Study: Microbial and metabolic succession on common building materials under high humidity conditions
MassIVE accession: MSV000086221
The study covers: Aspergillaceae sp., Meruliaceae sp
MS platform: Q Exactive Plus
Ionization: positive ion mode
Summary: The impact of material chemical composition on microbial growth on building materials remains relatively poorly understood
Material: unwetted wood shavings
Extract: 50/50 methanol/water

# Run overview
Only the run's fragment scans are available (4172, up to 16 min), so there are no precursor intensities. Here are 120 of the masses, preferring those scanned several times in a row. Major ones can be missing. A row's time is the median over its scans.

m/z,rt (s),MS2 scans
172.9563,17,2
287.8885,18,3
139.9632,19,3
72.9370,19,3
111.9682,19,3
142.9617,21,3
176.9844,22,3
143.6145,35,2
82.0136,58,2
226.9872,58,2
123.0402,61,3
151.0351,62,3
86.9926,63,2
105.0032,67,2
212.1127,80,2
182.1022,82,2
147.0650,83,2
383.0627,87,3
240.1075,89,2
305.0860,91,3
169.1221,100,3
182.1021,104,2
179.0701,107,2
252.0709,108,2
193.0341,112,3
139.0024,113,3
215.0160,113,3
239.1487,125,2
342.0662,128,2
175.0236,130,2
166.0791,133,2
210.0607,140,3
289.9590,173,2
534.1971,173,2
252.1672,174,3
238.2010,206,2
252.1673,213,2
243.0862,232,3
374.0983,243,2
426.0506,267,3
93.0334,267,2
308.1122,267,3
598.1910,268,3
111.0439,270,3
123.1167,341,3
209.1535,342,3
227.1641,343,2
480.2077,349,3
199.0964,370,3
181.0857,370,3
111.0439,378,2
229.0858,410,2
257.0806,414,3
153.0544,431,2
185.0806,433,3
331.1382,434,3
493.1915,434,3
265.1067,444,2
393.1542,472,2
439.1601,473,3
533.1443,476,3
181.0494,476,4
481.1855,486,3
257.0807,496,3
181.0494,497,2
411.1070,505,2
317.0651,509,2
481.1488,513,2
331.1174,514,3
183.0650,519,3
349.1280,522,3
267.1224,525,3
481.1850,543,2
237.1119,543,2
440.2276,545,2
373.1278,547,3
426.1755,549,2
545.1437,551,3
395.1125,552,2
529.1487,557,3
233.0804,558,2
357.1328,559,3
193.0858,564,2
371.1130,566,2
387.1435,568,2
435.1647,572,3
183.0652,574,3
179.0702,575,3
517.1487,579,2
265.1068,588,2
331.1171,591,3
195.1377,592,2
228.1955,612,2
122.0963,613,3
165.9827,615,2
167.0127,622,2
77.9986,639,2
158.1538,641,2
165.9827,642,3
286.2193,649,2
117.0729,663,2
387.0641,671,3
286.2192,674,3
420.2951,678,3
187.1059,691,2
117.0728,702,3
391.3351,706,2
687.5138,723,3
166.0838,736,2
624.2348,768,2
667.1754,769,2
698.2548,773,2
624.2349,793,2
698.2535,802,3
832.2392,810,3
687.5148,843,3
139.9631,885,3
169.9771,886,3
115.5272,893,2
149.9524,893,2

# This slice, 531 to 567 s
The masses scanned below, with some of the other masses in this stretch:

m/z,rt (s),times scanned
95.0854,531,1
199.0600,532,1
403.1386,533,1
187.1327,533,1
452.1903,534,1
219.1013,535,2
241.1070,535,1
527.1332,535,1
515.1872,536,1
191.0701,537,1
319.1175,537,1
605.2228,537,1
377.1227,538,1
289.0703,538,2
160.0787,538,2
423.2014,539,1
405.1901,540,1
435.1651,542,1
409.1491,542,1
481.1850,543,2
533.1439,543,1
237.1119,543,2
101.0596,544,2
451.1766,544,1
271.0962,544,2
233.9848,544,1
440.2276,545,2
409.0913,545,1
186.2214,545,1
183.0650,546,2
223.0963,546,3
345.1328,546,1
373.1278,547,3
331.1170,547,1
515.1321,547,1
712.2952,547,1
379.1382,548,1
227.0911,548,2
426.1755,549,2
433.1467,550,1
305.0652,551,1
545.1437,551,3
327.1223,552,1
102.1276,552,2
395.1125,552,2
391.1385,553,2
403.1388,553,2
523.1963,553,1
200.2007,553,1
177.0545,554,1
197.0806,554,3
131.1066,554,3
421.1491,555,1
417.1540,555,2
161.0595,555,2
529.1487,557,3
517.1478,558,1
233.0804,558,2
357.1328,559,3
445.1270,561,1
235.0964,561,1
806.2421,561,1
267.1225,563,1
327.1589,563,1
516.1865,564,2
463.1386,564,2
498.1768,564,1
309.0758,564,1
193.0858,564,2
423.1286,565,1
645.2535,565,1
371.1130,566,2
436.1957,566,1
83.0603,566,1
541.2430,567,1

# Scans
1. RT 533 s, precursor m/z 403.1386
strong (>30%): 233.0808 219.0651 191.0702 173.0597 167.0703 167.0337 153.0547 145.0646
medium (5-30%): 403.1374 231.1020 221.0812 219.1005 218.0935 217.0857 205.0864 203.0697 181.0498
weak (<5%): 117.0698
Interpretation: C21H23O8+; most likely C21H22O8 as [M+H]+. No structure assigned. Estimated probability 0.74.
Fragment ions: 403.1374 C21H23O8+ (precursor); 233.0808 C13H13O4+; 231.1020 C14H15O3+; 221.0812 C12H13O4+; 219.1005 C13H15O3+; 219.0651 C12H11O4+; 218.0935 C13H14O3+•; 217.0857 C13H13O3+; 205.0864 C12H13O3+; 203.0697 C12H11O3+; 191.0702 C11H11O3+; 181.0498 C9H9O4+; 173.0597 C11H9O2+; 167.0703 C9H11O3+; 167.0337 C8H7O4+; 153.0547 C8H9O3+; 145.0646 C10H9O+; 117.0698 C9H9+
Structure candidates for C21H22O8 [M+H]+, most likely first: COc1cc(C2OCC3C(c4cc(OC)c5c(c4)OCO5)OCC23)cc(O)c1O 0.15; Graminone B, COc1cc(O)cc(C2OCC3C(c4cc(O)c(OC)c(OC)c4)OC(=O)C23)c1 0.08; not listed 0.77

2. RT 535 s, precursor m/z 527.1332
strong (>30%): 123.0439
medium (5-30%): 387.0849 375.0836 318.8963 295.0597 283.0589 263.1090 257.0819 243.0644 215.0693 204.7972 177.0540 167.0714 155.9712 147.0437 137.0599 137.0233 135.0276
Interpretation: Best ion formula, uncertain: C30H23O9+. Estimated probability 0.54. Class: Flavonoids.
Fragment ions: 387.0849 C23H15O6+; 295.0597 C17H11O5+; 283.0589 C16H11O5+; 257.0819 C15H13O4+; 243.0644 C14H11O4+; 215.0693 C13H11O3+; 177.0540 C10H9O3+; 147.0437 C9H7O2+; 137.0599 C8H9O2+; 137.0233 C7H5O3+; 123.0439 C7H7O2+

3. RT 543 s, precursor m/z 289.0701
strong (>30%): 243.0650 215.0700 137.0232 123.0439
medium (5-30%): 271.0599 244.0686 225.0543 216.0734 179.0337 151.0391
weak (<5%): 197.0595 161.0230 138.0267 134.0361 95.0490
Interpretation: [M+H]+ of C15H12O6; a weak lead is Fustin, O=C1c2ccc(O)cc2OC(c2ccc(O)c(O)c2)C1O or something close to it. Estimated probability 0.65. Class: Flavonoids.
Fragment ions: 271.0599 C15H11O5+ (H2O lost); 243.0650 C14H11O4+ (CH2O2 lost); 225.0543 C14H9O3+ (CH2O2 + H2O lost); 215.0700 C13H11O3+ (C2H2O3 lost); 179.0337 C9H7O4+; 151.0391 C8H7O3+; 137.0232 C7H5O3+; 123.0439 C7H7O2+; 95.0490 C6H7O+
Structure candidates for C15H12O6 [M+H]+, most likely first: Fustin, O=C1c2ccc(O)cc2OC(c2ccc(O)c(O)c2)C1O 0.45; O=C1c2ccc(O)cc2OC(c2cccc(O)c2O)C1O 0.04; O=C1c2cc(O)ccc2OC(c2cccc(O)c2O)C1O 0.04; O=C1c2ccc(O)cc2OC1(O)Cc1ccc(O)c(O)c1 0.04; not listed 0.43

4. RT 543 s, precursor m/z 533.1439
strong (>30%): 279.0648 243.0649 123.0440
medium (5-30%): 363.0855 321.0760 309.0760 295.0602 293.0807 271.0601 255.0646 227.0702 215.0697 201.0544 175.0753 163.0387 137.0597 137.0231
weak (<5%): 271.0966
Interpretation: C29H25O10+; most likely C29H24O10 as [M+H]+. No structure assigned. Estimated probability 0.79.
Fragment ions: 363.0855 C21H15O6+; 321.0760 C19H13O5+; 309.0760 C18H13O5+; 295.0602 C17H11O5+; 293.0807 C18H13O4+; 279.0648 C17H11O4+; 271.0966 C16H15O4+; 271.0601 C15H11O5+; 255.0646 C15H11O4+; 243.0649 C14H11O4+; 227.0702 C14H11O3+; 215.0697 C13H11O3+; 201.0544 C12H9O3+; 175.0753 C11H11O2+; 163.0387 C9H7O3+; 137.0597 C8H9O2+; 137.0231 C7H5O3+; 123.0440 C7H7O2+
Structure candidates for C29H24O10 [M+H]+, most likely first: jezonocinol A, Oc1cc(O)cc(C2c3c(cc(O)c4c3OC(c3ccc(O)c(O)c3)C(O)C4)OC2c2ccc(O)c(O)c2)c1 0.20; O=c1cc(C2Oc3cc(O)cc(O)c3CC2O)cc2c(C3CCc4c(O)cc(O)cc4O3)cc(O)cc2c1O 0.04; not listed 0.76

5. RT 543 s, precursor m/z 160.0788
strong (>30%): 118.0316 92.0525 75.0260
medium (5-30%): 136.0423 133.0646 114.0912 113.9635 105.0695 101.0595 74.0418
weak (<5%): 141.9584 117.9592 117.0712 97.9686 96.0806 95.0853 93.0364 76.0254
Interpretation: Best ion formula, uncertain: C7H14NOS+. Estimated probability 0.57.
Fragment ions: 118.0316 C4H8NOS+ (C3H6 lost); 114.0912 C6H12NO+ (CH2S lost); 92.0525 C3H10NS+ (C4H4O lost); 75.0260 C3H7S+ (C4H7NO lost)

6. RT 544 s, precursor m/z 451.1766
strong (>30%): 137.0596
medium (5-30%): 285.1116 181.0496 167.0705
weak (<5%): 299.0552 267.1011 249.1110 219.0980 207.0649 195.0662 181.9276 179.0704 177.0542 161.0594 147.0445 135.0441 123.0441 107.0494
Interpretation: C26H27O7+; most likely C26H26O7 as [M+H]+. No structure assigned. A better scan would help confirm this. Estimated probability 0.73.
Fragment ions: 285.1116 C17H17O4+; 249.1110 C14H17O4+; 207.0649 C11H11O4+; 181.0496 C9H9O4+; 167.0705 C9H11O3+; 137.0596 C8H9O2+; 123.0441 C7H7O2+; 107.0494 C7H7O+
Structure candidates for C26H26O7 [M+H]+, most likely first: COc1cc(C2Oc3cc(OCCO)c4c(c3CC2O)CCc2cc(O)ccc2-4)ccc1O 0.40; not listed 0.60

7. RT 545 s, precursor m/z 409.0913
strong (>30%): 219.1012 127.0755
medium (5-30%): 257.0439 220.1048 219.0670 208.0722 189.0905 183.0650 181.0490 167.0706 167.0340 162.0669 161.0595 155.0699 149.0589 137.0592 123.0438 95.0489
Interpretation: Best ion formula, uncertain: C22H17O8+. A better scan would help confirm this.

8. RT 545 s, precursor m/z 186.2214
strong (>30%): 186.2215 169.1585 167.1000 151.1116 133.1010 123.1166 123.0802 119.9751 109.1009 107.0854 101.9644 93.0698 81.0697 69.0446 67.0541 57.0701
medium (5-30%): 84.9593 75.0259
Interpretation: The ion is C12H28N+. Some main peaks are unassigned, so the spectrum may be mixed.

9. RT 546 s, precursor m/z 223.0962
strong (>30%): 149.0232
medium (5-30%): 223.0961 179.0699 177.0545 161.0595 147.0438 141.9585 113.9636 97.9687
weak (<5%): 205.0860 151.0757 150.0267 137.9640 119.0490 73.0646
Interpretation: [M+H]+ of C12H14O4; best candidate, uncertain: Diethyl phthalate, CCOC(=O)c1ccccc1C(=O)OCC. Estimated probability 0.61. Class: Benzene and substituted derivatives.
Fragment ions: 223.0961 C12H15O4+ (precursor); 179.0699 C10H11O3+ (C2H4O lost); 177.0545 C10H9O3+ (C2H6O lost); 161.0595 C10H9O2+ (C2H6O2 lost); 149.0232 C8H5O3+ (C4H10O lost); 147.0438 C9H7O2+ (C3H8O2 lost)
Structure candidates for C12H14O4 [M+H]+, most likely first: Diethyl phthalate, CCOC(=O)c1ccccc1C(=O)OCC 0.61; not listed 0.39

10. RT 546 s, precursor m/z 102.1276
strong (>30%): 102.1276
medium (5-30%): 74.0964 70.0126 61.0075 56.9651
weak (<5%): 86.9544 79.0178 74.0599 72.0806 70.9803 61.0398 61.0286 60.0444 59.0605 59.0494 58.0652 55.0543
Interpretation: The ion is C6H16N+.

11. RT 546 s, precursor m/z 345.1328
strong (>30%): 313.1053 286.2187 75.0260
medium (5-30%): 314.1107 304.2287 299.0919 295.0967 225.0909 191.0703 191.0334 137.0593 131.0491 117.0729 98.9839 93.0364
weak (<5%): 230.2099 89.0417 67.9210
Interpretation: Best ion formula, uncertain: C19H21O6+. A better scan would help confirm this. Some main peaks are unassigned, so the spectrum may be mixed.

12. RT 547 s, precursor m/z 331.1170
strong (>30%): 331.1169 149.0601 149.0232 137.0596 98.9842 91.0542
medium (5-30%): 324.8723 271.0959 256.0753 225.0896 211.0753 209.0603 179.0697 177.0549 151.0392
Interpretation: C18H19O6+; most likely C18H18O6 as [M+H]+. No structure assigned. Estimated probability 0.84.
Fragment ions: 331.1169 C18H19O6+ (precursor); 271.0959 C16H15O4+ (C2H4O2 lost); 225.0896 C15H13O2+; 211.0753 C14H11O2+; 209.0603 C14H9O2+; 179.0697 C10H11O3+; 177.0549 C10H9O3+; 151.0392 C8H7O3+; 149.0601 C9H9O2+; 149.0232 C8H5O3+; 137.0596 C8H9O2+; 91.0542 C7H7+

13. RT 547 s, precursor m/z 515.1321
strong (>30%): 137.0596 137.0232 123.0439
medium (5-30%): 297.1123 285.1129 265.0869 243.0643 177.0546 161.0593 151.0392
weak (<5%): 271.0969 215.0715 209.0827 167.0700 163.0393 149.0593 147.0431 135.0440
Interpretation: Best ion formula, uncertain: C29H23O9+. Another ion of the same compound would help confirm this. Estimated probability 0.71.
Fragment ions: 297.1123 C18H17O4+; 285.1129 C17H17O4+; 265.0869 C17H13O3+; 243.0643 C14H11O4+; 177.0546 C10H9O3+; 167.0700 C9H11O3+; 161.0593 C10H9O2+; 151.0392 C8H7O3+; 149.0593 C9H9O2+; 147.0431 C9H7O2+; 137.0596 C8H9O2+; 137.0232 C7H5O3+; 123.0439 C7H7O2+

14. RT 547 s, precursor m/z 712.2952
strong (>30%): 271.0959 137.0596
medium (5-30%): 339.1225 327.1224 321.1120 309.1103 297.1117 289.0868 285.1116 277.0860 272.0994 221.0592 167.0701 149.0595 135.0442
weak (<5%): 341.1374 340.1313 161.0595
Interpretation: C37H46NO13+; most likely C37H42O13 as [M+NH4]+. No structure assigned. Estimated probability 0.80.
Fragment ions: 339.1225 C20H19O5+; 327.1224 C19H19O5+; 321.1120 C20H17O4+; 309.1103 C19H17O4+; 297.1117 C18H17O4+; 289.0868 C19H13O3+; 285.1116 C17H17O4+; 277.0860 C18H13O3+; 271.0959 C16H15O4+; 221.0592 C15H9O2+; 167.0701 C9H11O3+; 149.0595 C9H9O2+; 137.0596 C8H9O2+; 135.0442 C8H7O2+

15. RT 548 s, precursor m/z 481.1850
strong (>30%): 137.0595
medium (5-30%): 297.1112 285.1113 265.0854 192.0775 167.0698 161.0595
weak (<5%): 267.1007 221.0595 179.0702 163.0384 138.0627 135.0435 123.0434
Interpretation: Best ion formula, uncertain: C27H29O8+. Estimated probability 0.86.
Fragment ions: 297.1112 C18H17O4+; 285.1113 C17H17O4+; 265.0854 C17H13O3+; 167.0698 C9H11O3+; 163.0384 C9H7O3+; 161.0595 C10H9O2+; 137.0595 C8H9O2+

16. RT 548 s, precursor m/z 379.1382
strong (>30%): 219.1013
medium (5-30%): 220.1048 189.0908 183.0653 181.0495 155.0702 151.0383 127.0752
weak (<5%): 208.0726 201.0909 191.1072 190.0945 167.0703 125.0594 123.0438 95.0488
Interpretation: Best ion formula, uncertain: C19H23O8+. Estimated probability 0.58.
Fragment ions: 219.1013 C13H15O3+; 189.0908 C12H13O2+; 183.0653 C9H11O4+; 181.0495 C9H9O4+; 155.0702 C8H11O3+; 151.0383 C8H7O3+; 127.0752 C7H11O2+; 123.0438 C7H7O2+

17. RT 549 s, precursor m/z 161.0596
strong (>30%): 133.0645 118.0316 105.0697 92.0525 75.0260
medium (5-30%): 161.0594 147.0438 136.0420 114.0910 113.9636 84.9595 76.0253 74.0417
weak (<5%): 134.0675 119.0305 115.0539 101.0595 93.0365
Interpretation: The ion is C10H9O2+. Some main peaks are unassigned, so the spectrum may be mixed.

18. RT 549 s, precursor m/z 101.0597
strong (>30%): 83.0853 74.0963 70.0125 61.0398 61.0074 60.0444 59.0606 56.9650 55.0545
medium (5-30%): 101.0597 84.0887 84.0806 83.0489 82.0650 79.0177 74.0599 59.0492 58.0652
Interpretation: C5H9O2+; most likely C5H8O2 as [M+H]+. No structure assigned. Some main peaks are unassigned, so the spectrum may be mixed.

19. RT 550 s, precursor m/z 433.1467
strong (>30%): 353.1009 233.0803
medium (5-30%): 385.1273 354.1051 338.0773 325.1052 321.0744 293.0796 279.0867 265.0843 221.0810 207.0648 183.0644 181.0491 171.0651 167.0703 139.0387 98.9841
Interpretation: Candidate ion formulas, none certain: C20H26NaO9+ 0.23. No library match.

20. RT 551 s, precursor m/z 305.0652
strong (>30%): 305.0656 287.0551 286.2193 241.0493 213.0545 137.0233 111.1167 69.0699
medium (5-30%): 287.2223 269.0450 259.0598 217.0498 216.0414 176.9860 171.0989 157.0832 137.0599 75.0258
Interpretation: The ion is C15H13O7+.

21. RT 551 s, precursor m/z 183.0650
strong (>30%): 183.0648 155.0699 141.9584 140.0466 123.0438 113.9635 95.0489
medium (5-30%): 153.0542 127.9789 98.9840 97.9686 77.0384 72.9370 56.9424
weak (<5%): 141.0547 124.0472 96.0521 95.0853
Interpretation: C9H11O4+; most likely C9H10O4 as [M+H]+. No structure assigned. Estimated probability 0.99. Class: Phenols.
Fragment ions: 183.0648 C9H11O4+ (precursor); 155.0699 C8H11O3+ (CO lost); 153.0542 C8H9O3+ (CH2O lost); 141.0547 C7H9O3+ (C2H2O lost); 140.0466 C7H8O3+•; 123.0438 C7H7O2+ (C2H4O2 lost); 95.0489 C6H7O+ (C3H4O3 lost); 77.0384 C6H5+
Structure candidates for C9H10O4 [M+H]+, most likely first: Syringaldehyde, COc1cc(C=O)cc(OC)c1O 0.38; not listed 0.62

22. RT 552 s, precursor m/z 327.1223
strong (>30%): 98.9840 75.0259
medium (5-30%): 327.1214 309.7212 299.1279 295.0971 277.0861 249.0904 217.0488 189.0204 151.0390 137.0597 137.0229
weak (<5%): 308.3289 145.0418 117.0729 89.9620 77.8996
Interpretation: The ion is C19H19O5+. A better scan would help confirm this. Some main peaks are unassigned, so the spectrum may be mixed.

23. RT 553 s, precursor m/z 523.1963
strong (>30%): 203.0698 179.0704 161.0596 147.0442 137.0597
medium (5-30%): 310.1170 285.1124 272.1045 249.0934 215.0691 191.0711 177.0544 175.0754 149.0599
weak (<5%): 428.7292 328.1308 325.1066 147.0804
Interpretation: Best ion formula, uncertain: C29H31O9+. A better scan would help confirm this. Estimated probability 0.62.
Fragment ions: 325.1066 C19H17O5+; 285.1124 C17H17O4+; 215.0691 C13H11O3+; 203.0698 C12H11O3+; 191.0711 C11H11O3+; 179.0704 C10H11O3+; 177.0544 C10H9O3+; 175.0754 C11H11O2+; 161.0596 C10H9O2+; 149.0599 C9H9O2+; 147.0804 C10H11O+; 147.0442 C9H7O2+; 137.0597 C8H9O2+

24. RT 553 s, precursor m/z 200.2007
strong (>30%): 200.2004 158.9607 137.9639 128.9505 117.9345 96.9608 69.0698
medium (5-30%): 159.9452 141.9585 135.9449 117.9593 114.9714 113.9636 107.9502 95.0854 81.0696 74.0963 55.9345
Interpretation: Best ion formula, uncertain: C12H26NO+. A better scan would help confirm this. Some main peaks are unassigned, so the spectrum may be mixed.

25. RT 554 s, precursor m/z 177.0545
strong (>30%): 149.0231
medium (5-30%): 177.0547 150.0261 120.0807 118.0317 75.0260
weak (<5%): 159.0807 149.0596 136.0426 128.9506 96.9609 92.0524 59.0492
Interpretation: Neutral losses: C2H4 to 149.0231. Candidate ion formulas, none certain: C10H9O3+ 0.57. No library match.

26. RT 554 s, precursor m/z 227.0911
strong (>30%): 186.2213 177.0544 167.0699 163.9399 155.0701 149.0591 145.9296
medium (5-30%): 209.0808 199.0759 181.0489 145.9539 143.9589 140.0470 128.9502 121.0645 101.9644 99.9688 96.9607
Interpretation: C11H15O5+; most likely C11H14O5 as [M+H]+. No structure assigned. Some main peaks are unassigned, so the spectrum may be mixed.

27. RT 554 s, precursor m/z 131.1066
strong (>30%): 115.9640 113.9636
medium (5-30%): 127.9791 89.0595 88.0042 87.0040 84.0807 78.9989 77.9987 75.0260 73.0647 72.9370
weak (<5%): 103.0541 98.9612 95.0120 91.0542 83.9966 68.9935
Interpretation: Best ion formula, uncertain: C7H15O2+. A better scan would help confirm this. Some main peaks are unassigned, so the spectrum may be mixed.

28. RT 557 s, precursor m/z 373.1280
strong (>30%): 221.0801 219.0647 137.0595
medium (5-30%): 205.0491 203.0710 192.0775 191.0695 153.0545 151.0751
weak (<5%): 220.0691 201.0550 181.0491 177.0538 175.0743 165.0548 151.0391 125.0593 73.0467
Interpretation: C20H21O7+; most likely C20H20O7 as [M+H]+. No structure assigned. Estimated probability 0.85.
Fragment ions: 221.0801 C12H13O4+; 219.0647 C12H11O4+; 205.0491 C11H9O4+; 203.0710 C12H11O3+; 192.0775 C11H12O3+•; 191.0695 C11H11O3+; 181.0491 C9H9O4+; 175.0743 C11H11O2+; 165.0548 C9H9O3+; 153.0545 C8H9O3+; 151.0751 C9H11O2+; 137.0595 C8H9O2+; 125.0593 C7H9O2+

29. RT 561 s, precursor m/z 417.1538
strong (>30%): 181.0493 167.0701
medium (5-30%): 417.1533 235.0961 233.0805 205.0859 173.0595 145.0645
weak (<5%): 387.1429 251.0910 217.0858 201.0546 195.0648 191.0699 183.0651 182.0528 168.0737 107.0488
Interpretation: [M+H-H2O]+ of C22H26O9; best candidate, uncertain: Ciwujiatone, COc1cc(C(=O)C2COC(c3cc(OC)c(O)c(OC)c3)C2CO)cc(OC)c1O. Estimated probability 0.58. Class: Furanoid lignans.
Fragment ions: 417.1533 C22H25O8+ (precursor); 235.0961 C13H15O4+; 233.0805 C13H13O4+; 205.0859 C12H13O3+; 181.0493 C9H9O4+; 173.0595 C11H9O2+; 167.0701 C9H11O3+; 145.0645 C10H9O+
Structure candidates for C22H26O9 [M+H-H2O]+, most likely first: Ciwujiatone, COc1cc(C(=O)C2COC(c3cc(OC)c(O)c(OC)c3)C2CO)cc(OC)c1O 0.58; COc1cc(C2OCC3C2COC3(O)c2cc(OC)c(O)c(OC)c2)cc(OC)c1O (in silico) 0.03; not listed 0.39

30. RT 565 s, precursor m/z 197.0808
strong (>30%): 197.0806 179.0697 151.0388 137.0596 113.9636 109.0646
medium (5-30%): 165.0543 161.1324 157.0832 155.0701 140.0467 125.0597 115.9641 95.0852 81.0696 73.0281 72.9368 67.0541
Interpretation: The ion is C10H13O4+. May be an in-source fragment. Estimated probability 1.00.
Fragment ions: 197.0806 C10H13O4+ (precursor); 179.0697 C10H11O3+ (H2O lost); 165.0543 C9H9O3+ (CH4O lost); 155.0701 C8H11O3+ (C2H2O lost); 151.0388 C8H7O3+ (C2H6O lost); 140.0467 C7H8O3+•; 137.0596 C8H9O2+ (C2H4O2 lost); 125.0597 C7H9O2+ (C3H4O2 lost); 109.0646 C7H9O+ (C3H4O3 lost); 95.0852 C7H11+; 81.0696 C6H9+; 73.0281 C3H5O2+; 67.0541 C5H7+

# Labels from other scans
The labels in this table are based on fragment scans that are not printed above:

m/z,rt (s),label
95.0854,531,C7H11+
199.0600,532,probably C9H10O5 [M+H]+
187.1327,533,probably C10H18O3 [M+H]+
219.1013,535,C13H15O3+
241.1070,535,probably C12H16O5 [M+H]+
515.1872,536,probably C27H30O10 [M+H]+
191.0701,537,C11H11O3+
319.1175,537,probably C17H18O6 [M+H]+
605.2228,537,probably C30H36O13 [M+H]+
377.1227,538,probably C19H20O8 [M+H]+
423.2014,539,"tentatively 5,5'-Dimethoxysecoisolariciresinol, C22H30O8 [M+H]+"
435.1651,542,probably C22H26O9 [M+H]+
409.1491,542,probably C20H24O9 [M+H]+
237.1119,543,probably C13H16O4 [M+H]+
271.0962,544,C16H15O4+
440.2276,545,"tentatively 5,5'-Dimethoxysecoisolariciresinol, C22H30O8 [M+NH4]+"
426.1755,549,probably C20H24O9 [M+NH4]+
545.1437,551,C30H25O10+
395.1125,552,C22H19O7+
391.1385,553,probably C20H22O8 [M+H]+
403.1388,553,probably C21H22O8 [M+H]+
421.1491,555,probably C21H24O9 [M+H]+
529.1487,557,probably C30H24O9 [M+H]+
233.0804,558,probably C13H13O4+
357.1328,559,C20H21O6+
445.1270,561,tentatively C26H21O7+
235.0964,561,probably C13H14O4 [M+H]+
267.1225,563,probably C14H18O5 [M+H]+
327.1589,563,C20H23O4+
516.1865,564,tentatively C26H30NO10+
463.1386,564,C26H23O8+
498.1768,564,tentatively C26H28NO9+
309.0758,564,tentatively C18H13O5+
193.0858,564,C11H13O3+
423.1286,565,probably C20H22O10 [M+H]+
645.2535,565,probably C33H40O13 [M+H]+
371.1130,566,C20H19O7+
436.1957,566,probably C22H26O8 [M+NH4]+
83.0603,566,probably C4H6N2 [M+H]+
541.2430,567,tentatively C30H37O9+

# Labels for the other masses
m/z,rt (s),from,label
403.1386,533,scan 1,probably C21H22O8 [M+H]+
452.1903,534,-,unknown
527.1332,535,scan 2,tentatively C30H23O9+
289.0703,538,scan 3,"tentatively Fustin or an isomer, C15H12O6 [M+H]+"
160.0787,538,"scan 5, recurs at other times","tentatively C7H14NOS+ (perhaps background, or a peak's tail)"
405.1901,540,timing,"probably [M+H-H2O]+ of the molecule that gives 423.2014 (tentatively 5,5'-Dimethoxysecoisolariciresinol)"
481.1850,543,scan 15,tentatively C27H29O8+
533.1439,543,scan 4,probably C29H24O10 [M+H]+
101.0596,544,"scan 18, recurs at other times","probably C5H8O2 [M+H]+ (the spectrum may be mixed) (perhaps background, or a peak's tail)"
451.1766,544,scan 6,probably C26H26O7 [M+H]+
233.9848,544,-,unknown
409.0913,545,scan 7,tentatively C22H17O8+
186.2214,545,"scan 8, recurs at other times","probably C12H28N+ (the spectrum may be mixed) (perhaps background, or a peak's tail)"
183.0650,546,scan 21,probably C9H10O4 [M+H]+
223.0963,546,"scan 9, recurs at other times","tentatively Diethyl phthalate, C12H14O4 [M+H]+, usually a lab contaminant (perhaps background, or a peak's tail)"
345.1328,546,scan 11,tentatively C19H21O6+ (the spectrum may be mixed)
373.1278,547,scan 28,probably C20H20O7 [M+H]+
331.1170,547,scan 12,probably C18H18O6 [M+H]+
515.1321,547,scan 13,tentatively C29H23O9+
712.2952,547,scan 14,probably C37H42O13 [M+NH4]+
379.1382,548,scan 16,tentatively C19H23O8+
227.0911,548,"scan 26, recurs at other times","probably C11H14O5 [M+H]+ (the spectrum may be mixed) (perhaps background, or a peak's tail)"
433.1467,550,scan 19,unknown
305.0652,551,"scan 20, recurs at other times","probably C15H13O7+ (perhaps background, or a peak's tail)"
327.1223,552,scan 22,probably C19H19O5+ (the spectrum may be mixed)
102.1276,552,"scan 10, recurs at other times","probably C6H16N+ (perhaps background, or a peak's tail)"
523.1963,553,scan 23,tentatively C29H31O9+
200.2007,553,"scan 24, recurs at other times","tentatively C12H26NO+ (the spectrum may be mixed) (perhaps background, or a peak's tail)"
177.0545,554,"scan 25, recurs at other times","unknown (perhaps background, or a peak's tail)"
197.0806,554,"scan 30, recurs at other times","C10H13O4+ (perhaps background, or a peak's tail)"
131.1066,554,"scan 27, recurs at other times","tentatively C7H15O2+ (the spectrum may be mixed) (perhaps background, or a peak's tail)"
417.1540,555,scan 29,"tentatively Ciwujiatone, C22H26O9 [M+H-H2O]+"
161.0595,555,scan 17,probably C10H9O2+ (the spectrum may be mixed)
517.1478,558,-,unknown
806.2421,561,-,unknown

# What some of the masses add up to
- At 539 s, 2 masses probably come from one molecule, tentatively 5,5'-Dimethoxysecoisolariciresinol (C22H30O8): 423.2014 [M+H]+ and 405.1901 [M+H-H2O]+.